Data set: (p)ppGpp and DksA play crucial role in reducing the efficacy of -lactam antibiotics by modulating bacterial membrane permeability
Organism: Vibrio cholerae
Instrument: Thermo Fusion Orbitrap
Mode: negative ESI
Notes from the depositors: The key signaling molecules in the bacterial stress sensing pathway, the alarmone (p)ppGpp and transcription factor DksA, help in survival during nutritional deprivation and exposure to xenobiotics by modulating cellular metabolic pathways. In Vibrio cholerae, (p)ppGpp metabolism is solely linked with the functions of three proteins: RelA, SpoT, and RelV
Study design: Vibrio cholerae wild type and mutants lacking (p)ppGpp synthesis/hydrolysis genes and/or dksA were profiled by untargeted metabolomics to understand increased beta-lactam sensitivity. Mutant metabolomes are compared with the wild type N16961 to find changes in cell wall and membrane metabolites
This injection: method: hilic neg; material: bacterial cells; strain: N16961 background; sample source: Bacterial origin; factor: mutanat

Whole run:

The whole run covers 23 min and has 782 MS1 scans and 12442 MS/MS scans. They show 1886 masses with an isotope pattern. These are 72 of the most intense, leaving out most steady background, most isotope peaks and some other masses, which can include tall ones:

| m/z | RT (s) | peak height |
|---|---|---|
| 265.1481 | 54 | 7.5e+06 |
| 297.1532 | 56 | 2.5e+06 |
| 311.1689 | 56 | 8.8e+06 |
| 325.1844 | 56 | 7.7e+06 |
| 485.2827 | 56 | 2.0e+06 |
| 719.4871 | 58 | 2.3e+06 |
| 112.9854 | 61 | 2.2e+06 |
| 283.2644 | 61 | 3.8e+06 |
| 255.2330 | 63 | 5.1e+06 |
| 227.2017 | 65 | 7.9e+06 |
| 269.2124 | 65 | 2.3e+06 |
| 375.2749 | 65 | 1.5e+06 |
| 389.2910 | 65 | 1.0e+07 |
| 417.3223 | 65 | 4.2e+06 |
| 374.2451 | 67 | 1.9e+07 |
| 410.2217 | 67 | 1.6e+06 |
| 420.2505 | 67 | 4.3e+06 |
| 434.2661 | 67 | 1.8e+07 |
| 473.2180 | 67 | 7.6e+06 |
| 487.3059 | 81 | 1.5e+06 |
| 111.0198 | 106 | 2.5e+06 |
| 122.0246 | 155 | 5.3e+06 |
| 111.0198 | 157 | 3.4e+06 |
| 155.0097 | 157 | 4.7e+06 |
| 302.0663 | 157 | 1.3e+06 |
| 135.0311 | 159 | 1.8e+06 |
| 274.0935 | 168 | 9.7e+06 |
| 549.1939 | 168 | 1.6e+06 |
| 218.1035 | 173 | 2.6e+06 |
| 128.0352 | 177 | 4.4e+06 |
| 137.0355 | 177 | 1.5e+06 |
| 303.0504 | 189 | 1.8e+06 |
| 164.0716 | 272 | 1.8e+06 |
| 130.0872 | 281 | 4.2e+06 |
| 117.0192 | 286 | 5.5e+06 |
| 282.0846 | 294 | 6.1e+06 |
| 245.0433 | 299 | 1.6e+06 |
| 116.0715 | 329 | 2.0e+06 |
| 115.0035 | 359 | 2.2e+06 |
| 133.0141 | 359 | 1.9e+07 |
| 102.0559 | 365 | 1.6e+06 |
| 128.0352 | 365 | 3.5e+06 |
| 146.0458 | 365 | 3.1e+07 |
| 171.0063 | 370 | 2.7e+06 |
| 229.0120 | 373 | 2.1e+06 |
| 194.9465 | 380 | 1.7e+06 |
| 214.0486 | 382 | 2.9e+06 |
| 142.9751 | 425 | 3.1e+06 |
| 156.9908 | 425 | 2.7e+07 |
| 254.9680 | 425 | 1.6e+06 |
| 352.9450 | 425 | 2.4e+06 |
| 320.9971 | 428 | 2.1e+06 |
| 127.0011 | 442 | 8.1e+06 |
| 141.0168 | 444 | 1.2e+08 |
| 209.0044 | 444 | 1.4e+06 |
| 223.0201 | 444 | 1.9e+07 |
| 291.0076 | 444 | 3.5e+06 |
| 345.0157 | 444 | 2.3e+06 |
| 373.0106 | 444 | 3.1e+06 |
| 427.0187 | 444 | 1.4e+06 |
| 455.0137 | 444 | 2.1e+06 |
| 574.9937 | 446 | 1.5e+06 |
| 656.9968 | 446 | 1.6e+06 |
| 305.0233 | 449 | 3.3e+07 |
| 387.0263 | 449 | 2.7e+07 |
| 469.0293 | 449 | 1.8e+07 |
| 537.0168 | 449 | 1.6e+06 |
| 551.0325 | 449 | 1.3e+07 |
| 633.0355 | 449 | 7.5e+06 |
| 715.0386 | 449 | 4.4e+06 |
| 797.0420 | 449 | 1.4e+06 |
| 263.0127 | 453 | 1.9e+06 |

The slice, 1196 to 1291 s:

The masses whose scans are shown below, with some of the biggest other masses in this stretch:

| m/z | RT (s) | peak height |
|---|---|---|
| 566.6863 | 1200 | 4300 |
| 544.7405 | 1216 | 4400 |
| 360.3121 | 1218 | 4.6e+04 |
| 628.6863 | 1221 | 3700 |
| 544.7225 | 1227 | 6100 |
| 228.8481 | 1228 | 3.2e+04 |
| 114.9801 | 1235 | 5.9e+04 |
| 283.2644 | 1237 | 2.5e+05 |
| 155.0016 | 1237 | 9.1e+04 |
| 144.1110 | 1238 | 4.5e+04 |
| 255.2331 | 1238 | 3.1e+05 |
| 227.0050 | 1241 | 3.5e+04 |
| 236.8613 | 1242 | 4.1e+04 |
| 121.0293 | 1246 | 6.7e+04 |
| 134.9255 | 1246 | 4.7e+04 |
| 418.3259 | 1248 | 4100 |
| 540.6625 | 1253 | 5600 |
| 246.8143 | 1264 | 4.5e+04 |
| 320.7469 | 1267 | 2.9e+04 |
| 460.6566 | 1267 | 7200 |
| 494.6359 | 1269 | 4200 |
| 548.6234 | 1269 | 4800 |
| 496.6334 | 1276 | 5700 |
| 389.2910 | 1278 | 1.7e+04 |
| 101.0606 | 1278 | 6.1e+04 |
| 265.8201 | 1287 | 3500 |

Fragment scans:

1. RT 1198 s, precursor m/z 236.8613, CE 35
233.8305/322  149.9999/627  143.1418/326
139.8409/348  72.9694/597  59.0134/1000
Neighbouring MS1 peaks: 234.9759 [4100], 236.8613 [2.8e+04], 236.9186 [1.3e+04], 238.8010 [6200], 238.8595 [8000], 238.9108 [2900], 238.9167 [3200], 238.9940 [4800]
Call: Likely inorganic or metal-containing ion. A better scan would help confirm this.

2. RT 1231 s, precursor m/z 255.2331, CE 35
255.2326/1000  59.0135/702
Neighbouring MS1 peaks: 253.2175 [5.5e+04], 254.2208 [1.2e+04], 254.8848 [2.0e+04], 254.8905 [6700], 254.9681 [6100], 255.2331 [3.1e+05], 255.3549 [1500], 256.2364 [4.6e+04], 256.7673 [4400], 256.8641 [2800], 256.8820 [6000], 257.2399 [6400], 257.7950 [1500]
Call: Likely formula C16H32O2 ([M-H]-, ion C16H31O2-).
Annotated peaks:
  59.0135 C2H3O2-
  255.2326 C16H31O2- precursor
Possible structures for C16H32O2 [M-H]- (probability):
  0.09 tetradecan-2-yl acetate, CCCCCCCCCCCCC(C)OC(C)=O
  0.07 tetradecan-6-yl acetate, CCCCCCCCC(CCCCC)OC(C)=O
  0.06 tetradecan-7-yl acetate, CCCCCCCC(CCCCCC)OC(C)=O
  0.78 other

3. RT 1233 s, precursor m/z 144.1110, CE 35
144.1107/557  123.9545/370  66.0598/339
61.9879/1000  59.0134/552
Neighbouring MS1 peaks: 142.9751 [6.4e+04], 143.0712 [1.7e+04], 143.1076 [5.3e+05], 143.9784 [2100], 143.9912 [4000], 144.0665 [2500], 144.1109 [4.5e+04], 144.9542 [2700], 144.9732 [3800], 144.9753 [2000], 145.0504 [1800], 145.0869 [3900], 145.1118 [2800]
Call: The ion is C8H15O2-. The selected precursor is its M+1 isotope peak.

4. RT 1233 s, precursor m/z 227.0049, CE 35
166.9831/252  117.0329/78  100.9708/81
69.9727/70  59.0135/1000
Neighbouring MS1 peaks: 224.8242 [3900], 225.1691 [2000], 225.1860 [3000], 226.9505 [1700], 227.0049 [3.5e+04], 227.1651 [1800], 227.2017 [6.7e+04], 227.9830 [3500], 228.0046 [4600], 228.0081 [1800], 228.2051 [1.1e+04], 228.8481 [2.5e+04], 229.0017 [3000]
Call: Tentative composition C6H11O5S2-. A better scan would help confirm this. The spectrum may be mixed.
Annotated peaks:
  59.0135 C2H3O2-
  100.9708 C3HO2S-
  166.9831 C4H7O3S2- (loss of C2H4O2)

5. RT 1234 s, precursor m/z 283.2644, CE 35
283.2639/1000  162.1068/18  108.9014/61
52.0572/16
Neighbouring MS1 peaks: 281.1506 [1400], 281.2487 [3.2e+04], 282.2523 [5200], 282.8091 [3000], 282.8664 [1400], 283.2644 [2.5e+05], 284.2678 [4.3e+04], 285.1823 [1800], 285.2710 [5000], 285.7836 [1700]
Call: Tentative composition C18H35O2-.

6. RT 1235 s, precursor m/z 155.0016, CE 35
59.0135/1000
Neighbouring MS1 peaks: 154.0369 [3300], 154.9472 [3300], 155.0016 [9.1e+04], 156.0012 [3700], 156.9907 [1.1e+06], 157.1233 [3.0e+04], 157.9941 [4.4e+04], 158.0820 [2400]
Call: Tentative composition C3H7O5S-. The call may need more than this one scan.
Annotated peaks:
  59.0135 C2H3O2- (loss of CH4O3S)
Possible structures for C3H8O5S [M-H]- (probability):
  0.45 LLQ, O=S(=O)(O)CC(O)CO
  0.03 2,2-dihydroxypropane-1-sulfonic acid, CC(O)(O)CS(=O)(=O)O
  0.52 other

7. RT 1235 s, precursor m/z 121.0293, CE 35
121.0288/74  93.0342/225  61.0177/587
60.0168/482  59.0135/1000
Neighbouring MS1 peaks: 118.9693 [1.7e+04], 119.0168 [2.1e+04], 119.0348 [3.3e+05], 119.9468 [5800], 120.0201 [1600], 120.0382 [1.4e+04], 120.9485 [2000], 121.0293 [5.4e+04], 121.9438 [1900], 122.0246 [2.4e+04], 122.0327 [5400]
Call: Likely formula C7H6O2 ([M-H]-, ion C7H5O2-).

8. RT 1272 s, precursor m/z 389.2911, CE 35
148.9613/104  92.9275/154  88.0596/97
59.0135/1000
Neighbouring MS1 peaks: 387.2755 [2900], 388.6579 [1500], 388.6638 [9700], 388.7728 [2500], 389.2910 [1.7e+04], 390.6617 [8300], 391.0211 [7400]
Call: The ion is C21H41O6-.
Annotated peaks:
  59.0135 C2H3O2-

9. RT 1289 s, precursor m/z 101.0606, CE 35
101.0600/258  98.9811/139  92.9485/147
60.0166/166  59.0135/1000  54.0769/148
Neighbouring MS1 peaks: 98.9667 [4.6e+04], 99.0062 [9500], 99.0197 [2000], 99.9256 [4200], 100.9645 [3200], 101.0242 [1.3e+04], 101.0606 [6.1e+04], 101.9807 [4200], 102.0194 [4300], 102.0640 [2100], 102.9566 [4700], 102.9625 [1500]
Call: Likely formula C5H10O2 ([M-H]-, ion C5H9O2-).
Annotated peaks:
  59.0135 C2H3O2- (loss of C3H6)
  101.0600 C5H9O2- precursor
Possible structures for C5H10O2 [M-H]- (probability):
  0.08 Propyl acetate, CCCOC(C)=O
  0.06 Isopropyl acetate, CC(=O)OC(C)C
  0.04 Methyl butyrate, CCCC(=O)OC
  0.82 other

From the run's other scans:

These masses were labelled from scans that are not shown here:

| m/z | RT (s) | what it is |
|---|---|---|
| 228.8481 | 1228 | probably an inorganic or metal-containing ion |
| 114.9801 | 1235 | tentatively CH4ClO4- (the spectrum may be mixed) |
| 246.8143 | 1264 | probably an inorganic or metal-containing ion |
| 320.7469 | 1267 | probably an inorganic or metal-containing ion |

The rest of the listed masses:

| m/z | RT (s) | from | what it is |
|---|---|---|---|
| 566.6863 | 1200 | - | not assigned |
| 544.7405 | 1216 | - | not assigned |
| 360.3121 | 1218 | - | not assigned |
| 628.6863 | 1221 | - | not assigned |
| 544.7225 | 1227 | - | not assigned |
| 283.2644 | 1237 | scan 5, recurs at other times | tentatively C18H35O2- (perhaps background, or a peak's tail) |
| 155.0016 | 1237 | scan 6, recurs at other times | tentatively C3H7O5S- (perhaps background, or a peak's tail) |
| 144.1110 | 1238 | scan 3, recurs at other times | perhaps an isotope peak of C8H15O2- (perhaps background, or a peak's tail) |
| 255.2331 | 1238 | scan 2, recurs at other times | probably C16H32O2 [M-H]- (perhaps background, or a peak's tail) |
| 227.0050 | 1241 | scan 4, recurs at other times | tentatively C6H11O5S2- (the spectrum may be mixed) (perhaps background, or a peak's tail) |
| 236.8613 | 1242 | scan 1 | probably an inorganic or metal-containing ion |
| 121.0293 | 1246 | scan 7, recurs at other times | probably C7H6O2 [M-H]- (perhaps background, or a peak's tail) |
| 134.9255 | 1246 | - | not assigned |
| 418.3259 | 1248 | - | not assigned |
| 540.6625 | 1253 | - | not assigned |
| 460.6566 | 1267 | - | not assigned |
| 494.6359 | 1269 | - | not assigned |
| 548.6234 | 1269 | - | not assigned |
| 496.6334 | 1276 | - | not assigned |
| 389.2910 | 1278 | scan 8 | C21H41O6- |
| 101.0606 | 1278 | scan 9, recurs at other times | probably C5H10O2 [M-H]- (perhaps background, or a peak's tail) |
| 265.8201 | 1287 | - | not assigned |